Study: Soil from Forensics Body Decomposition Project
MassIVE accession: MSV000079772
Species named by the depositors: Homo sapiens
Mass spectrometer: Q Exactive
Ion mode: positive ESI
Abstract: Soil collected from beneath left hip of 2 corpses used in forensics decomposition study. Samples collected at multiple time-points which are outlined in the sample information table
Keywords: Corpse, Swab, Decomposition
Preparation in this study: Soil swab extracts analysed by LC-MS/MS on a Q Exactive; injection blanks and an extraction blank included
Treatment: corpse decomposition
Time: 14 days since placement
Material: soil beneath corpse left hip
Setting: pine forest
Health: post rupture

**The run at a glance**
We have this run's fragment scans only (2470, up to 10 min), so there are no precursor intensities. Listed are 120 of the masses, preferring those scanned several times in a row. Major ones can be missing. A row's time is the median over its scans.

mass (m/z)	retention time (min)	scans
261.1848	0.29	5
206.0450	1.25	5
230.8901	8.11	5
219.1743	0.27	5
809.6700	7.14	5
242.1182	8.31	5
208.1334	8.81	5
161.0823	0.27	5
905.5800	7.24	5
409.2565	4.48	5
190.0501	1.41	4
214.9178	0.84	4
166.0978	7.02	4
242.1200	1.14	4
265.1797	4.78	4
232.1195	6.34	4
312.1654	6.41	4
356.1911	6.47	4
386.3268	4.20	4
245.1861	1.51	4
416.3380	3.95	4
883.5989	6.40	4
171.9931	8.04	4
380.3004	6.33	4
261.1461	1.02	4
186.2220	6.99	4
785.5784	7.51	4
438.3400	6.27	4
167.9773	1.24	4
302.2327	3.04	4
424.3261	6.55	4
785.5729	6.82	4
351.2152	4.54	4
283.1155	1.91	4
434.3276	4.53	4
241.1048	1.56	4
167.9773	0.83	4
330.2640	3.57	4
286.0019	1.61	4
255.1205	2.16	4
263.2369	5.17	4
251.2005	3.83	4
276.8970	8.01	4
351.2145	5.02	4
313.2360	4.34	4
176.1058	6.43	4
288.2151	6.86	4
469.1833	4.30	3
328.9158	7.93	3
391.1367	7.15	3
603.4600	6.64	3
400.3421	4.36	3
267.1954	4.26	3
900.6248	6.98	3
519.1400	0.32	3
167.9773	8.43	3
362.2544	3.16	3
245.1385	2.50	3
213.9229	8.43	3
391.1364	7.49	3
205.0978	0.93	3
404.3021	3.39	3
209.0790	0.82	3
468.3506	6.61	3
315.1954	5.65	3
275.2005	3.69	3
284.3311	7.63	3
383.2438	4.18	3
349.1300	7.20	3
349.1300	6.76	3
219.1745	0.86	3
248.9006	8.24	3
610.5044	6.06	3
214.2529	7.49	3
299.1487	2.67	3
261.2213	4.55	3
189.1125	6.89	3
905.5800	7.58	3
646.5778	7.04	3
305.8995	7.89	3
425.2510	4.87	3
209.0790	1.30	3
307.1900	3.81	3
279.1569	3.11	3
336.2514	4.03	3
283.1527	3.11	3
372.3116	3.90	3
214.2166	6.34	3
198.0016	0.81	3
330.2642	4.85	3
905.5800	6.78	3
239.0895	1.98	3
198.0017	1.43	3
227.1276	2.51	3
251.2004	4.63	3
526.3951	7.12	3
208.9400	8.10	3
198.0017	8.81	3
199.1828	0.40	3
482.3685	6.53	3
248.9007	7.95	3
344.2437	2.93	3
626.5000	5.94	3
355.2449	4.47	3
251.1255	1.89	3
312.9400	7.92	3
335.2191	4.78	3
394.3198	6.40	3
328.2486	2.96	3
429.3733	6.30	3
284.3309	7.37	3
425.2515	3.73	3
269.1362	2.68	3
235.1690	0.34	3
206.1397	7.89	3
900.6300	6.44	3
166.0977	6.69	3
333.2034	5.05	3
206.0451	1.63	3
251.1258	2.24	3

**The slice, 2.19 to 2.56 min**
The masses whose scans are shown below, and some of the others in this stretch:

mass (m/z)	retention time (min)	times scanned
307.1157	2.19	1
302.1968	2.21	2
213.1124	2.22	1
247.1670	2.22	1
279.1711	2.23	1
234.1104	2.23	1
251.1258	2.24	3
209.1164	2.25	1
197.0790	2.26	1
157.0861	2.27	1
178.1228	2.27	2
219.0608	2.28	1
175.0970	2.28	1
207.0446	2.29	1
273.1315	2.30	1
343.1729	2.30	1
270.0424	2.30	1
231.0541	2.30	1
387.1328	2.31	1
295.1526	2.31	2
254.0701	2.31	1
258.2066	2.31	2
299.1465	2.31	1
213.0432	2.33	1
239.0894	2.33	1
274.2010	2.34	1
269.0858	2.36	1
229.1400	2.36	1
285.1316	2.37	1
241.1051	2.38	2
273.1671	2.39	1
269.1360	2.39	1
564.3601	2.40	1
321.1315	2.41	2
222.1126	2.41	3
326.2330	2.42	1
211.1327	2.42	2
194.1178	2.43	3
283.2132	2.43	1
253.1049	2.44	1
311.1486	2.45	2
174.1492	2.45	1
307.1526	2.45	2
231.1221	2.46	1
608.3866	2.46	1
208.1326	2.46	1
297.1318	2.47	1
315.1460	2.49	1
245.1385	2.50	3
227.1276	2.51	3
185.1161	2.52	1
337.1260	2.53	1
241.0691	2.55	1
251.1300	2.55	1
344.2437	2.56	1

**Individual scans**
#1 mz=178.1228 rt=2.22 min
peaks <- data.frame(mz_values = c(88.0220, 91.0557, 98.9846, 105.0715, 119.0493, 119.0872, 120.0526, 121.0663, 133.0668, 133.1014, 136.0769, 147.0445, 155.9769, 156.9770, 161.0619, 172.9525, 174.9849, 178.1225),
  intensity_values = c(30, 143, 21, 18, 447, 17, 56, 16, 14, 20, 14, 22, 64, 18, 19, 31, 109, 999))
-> Composition C11H16NO+; not identified further. Confidence 1.00.

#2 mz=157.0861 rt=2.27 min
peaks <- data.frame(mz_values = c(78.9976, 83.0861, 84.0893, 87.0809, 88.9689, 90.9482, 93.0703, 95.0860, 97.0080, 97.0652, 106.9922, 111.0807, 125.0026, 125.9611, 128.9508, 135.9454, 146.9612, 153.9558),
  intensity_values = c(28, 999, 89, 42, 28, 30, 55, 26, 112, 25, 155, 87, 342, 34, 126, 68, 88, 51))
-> Losses from the precursor: C2H2O3 to 83.0861. Ion C8H13O3+, likely [M+H]+ of C8H12O3; structure open. Confidence 0.87.

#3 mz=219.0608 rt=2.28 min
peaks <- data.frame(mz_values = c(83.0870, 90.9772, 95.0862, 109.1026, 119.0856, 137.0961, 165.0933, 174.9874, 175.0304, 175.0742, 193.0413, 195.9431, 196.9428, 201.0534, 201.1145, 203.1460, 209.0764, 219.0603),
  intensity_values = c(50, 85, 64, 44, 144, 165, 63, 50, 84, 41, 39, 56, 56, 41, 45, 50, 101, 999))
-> No confident match or formula.

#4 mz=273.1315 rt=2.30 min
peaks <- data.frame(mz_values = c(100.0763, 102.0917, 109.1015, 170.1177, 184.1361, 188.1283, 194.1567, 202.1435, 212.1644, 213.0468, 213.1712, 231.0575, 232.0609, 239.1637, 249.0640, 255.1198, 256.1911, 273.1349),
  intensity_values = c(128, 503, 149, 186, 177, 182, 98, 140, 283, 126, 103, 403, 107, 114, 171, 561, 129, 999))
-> Fragments with one fitting formula: 109.1015 C8H13+, 100.0763 C5H10NO+.

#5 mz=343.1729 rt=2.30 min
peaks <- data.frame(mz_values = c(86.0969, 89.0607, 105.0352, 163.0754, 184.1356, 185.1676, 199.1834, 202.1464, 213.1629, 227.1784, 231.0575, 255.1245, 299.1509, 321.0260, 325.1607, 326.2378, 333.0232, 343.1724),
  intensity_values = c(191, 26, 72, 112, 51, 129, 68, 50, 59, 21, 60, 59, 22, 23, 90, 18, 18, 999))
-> Fragments with one fitting formula: 89.0607 C4H9O2+, 86.0969 C5H12N+.

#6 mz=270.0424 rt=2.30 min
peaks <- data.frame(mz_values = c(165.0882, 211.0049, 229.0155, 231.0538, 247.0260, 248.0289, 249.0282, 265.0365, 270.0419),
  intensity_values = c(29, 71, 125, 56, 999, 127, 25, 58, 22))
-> Likely metal adduct ion. Confidence 0.51.

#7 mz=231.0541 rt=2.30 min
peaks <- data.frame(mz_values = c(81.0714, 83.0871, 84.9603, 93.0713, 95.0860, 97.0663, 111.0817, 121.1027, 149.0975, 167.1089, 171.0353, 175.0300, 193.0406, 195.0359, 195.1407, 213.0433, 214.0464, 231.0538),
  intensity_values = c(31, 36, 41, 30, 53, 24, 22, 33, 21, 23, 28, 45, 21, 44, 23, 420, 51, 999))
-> Losses from the precursor: H2O to 213.0433. Fragments with one fitting formula: 95.0860 C7H11+. Ranked ion formulas (unconfirmed): C11H13NaO2P+ 0.16.

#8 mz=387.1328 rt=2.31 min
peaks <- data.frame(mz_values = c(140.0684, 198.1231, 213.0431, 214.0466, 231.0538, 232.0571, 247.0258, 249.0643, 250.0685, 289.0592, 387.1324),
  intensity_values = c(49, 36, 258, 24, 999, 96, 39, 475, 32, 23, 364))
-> Ranked ion formulas (unconfirmed): C15H23N4O6S+ 0.09.

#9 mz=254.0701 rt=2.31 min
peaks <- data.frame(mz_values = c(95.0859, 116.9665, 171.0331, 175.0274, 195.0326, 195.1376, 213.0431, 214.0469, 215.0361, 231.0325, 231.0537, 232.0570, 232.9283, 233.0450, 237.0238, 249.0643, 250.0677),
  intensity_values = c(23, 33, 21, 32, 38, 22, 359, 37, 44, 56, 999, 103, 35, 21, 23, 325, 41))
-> Likely metal adduct ion. Confidence 0.73.

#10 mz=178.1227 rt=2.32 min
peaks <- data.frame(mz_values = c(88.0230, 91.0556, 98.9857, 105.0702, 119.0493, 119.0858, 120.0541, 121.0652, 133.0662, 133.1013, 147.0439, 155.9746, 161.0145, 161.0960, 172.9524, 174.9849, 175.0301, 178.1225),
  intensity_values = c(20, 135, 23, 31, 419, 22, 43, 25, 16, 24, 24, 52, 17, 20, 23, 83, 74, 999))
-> Composition C11H16NO+; not identified further. Confidence 1.00.

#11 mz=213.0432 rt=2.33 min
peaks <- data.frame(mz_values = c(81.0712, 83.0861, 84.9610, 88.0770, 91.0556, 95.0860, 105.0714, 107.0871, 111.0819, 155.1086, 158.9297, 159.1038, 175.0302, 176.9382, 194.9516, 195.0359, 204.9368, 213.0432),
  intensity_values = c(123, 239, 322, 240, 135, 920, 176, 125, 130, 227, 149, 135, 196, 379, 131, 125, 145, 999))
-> No annotation.

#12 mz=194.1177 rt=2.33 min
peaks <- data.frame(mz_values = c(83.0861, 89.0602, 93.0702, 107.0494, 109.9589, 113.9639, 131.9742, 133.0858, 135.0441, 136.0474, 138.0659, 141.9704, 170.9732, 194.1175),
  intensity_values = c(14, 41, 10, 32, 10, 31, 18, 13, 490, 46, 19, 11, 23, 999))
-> Composition C11H16NO2+; not identified further. Confidence 0.99.

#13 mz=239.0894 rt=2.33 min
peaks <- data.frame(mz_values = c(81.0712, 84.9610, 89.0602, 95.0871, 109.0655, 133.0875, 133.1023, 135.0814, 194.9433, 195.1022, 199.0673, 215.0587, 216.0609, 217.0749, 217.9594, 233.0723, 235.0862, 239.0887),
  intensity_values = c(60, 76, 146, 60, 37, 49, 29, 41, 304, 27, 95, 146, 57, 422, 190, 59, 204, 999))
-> Tentative composition C10H16NaO5+. Another ion of the same compound would help confirm this.

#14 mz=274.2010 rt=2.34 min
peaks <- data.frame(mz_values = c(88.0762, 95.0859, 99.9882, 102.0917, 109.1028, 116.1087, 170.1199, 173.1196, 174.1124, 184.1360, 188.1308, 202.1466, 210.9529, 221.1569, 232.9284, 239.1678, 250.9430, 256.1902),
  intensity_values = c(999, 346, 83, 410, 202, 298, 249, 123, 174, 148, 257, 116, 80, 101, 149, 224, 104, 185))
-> Losses from the precursor: H2O to 256.1902. Composition C14H28NO4+; not identified further. A better scan would help confirm this. Confidence 0.96.

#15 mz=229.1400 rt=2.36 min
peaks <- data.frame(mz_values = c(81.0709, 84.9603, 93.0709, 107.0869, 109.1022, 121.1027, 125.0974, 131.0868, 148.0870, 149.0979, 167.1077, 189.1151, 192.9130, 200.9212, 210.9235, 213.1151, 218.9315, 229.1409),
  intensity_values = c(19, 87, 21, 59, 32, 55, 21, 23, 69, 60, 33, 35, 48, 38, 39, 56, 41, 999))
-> Fragments with one fitting formula: 125.0974 C8H13O+.

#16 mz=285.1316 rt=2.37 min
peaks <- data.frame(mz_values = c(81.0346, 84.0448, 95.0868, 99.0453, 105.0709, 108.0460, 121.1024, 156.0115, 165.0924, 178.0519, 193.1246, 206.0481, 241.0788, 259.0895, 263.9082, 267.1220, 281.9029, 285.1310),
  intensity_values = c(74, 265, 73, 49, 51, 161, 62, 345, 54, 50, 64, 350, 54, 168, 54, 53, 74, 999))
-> Losses from the precursor: H2O to 267.1220. Fragments with one fitting formula: 105.0709 C8H9+, 99.0453 C5H7O2+, 95.0868 C7H11+, 84.0448 C4H6NO+, 81.0346 C5H5O+.

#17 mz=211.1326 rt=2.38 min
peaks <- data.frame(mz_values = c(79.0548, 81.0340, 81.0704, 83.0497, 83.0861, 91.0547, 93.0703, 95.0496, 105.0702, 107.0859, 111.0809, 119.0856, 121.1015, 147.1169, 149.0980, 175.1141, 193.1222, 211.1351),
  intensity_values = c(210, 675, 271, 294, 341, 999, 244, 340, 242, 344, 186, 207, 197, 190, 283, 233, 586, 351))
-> Losses from the precursor: H2O to 193.1222, CH2O2 + H2O to 147.1169. Fragments: 193.1222 C12H17O2+, 107.0859 C8H11+, 95.0496 C6H7O+, 91.0547 C7H7+, 83.0861 C6H11+, 81.0340 C5H5O+. Ion C12H19O3+, likely [M+H]+ of C12H18O3; structure open. Confidence 0.70.

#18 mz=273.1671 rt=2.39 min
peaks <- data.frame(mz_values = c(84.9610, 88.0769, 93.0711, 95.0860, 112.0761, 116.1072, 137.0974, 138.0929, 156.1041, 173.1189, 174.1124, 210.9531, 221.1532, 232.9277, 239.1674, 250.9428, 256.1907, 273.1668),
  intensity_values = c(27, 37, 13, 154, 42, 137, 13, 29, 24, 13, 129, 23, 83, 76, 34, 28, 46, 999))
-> Likely inorganic or metal-containing ion. A better scan would help confirm this. Confidence 0.78.

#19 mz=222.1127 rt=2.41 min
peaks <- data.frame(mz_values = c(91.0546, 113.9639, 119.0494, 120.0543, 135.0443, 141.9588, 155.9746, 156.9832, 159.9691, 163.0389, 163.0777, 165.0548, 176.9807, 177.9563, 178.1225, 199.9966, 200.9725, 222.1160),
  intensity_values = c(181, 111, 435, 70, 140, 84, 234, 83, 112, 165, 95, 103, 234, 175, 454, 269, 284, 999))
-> Losses from the precursor: CO2 to 178.1225, C3H9N to 163.0389. Fragments with one fitting formula: 91.0546 C7H7+.

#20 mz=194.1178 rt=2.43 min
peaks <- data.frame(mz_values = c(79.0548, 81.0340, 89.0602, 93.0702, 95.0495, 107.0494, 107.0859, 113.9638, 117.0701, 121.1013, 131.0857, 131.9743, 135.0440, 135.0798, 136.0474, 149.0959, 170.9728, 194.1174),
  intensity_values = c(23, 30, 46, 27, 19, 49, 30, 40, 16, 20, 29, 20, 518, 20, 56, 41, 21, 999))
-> Composition C11H16NO2+; not identified further. Confidence 0.99.

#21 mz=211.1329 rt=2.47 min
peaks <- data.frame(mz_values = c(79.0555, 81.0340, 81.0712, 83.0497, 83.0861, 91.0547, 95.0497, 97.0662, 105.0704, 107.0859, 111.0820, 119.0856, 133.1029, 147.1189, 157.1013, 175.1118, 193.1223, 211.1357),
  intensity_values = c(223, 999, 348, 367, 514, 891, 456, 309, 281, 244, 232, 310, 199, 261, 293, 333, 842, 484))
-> Composition C12H19O3+; not identified further. Confidence 1.00.
Ranked candidates for C12H18O3 [M+H]+:
2-furan-octanoic acid, O=C(O)CCCCCCCc1ccco1 0.29
not listed 0.71

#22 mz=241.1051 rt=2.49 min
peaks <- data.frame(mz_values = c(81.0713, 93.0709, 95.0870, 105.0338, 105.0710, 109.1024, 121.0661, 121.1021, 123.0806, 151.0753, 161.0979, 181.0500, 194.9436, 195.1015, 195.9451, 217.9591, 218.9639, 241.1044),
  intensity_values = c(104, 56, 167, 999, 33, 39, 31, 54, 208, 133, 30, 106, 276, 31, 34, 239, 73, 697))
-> Tentative composition C10H18NaO5+. Another ion of the same compound would help confirm this. Confidence 0.57.

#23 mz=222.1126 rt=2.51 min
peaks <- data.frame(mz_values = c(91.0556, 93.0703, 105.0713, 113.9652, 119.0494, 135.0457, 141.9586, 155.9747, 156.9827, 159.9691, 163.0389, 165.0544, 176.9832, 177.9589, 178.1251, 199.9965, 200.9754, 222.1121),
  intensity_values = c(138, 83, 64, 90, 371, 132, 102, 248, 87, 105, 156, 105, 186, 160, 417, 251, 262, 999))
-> Losses from the precursor: C3H9N to 163.0389, C5H7NO3 to 93.0703. Fragments: 163.0389 C9H7O3+, 119.0494 C8H7O+. Composition C12H16NO3+; not identified further.

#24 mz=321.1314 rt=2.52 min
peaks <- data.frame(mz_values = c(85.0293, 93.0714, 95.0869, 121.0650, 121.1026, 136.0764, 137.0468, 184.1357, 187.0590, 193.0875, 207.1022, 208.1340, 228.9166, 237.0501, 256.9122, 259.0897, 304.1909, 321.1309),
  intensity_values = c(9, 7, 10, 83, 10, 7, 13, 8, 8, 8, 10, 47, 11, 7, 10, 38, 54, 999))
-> Fragments with one fitting formula: 136.0764 C8H10NO+, 85.0293 C4H5O2+.

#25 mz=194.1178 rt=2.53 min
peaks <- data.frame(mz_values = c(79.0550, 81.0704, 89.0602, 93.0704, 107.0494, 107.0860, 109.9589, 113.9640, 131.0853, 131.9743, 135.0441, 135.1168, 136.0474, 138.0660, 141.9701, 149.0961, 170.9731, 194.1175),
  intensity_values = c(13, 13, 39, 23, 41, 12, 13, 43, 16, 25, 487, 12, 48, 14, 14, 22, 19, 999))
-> Composition C11H16NO2+; not identified further. Confidence 0.99.

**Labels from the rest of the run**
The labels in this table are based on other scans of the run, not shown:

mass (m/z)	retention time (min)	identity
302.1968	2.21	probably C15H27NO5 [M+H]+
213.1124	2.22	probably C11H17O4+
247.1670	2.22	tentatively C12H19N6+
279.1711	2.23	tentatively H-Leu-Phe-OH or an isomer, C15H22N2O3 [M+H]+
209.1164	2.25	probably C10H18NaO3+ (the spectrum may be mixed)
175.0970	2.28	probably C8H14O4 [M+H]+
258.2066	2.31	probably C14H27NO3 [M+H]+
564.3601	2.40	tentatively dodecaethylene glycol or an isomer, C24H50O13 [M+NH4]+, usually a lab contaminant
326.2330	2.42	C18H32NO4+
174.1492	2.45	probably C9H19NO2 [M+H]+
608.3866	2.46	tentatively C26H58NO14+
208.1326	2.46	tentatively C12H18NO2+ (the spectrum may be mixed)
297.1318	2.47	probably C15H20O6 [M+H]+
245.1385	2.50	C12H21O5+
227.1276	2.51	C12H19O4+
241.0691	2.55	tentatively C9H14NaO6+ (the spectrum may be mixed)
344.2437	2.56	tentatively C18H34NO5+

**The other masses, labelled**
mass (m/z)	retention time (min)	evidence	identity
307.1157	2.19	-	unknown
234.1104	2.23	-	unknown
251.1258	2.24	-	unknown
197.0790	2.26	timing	probably [M+Na]+ of the molecule that gives 175.0970 (C8H14O4)
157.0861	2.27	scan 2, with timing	probably [M+H-H2O]+ of the molecule that gives 175.0970 (C8H14O4)
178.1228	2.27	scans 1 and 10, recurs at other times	C11H16NO+ (perhaps background, or a peak's tail)
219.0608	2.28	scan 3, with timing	probably [M+2Na-H]+ of the molecule that gives 175.0970 (C8H14O4)
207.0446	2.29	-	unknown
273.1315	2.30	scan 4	unknown
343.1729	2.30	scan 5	unknown
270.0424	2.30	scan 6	probably a metal adduct ion
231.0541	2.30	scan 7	unknown
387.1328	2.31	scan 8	unknown
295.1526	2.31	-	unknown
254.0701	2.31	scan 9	probably a metal adduct ion
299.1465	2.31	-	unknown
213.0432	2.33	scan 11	unknown
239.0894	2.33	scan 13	tentatively C10H16NaO5+
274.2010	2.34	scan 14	probably C14H28NO4+
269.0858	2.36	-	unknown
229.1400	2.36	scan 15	unknown
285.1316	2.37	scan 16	unknown
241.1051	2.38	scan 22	tentatively C10H18NaO5+
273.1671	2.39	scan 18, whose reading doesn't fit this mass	unknown
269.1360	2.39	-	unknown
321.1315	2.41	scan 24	unknown
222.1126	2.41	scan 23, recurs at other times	probably C12H16NO3+ (perhaps background, or a peak's tail)
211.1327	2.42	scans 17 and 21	probably C12H18O3 [M+H]+
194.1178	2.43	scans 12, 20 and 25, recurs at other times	C11H16NO2+ (perhaps background, or a peak's tail)
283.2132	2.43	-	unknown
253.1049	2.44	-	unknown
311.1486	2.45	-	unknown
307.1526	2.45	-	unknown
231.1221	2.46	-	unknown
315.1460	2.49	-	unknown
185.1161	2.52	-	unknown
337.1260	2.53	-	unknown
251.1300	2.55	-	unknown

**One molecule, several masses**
- At 2.28 min, 4 masses probably come from one molecule, C8H14O4: 175.0970 [M+H]+, 197.0790 [M+Na]+, 157.0861 [M+H-H2O]+ and 219.0608 [M+2Na-H]+.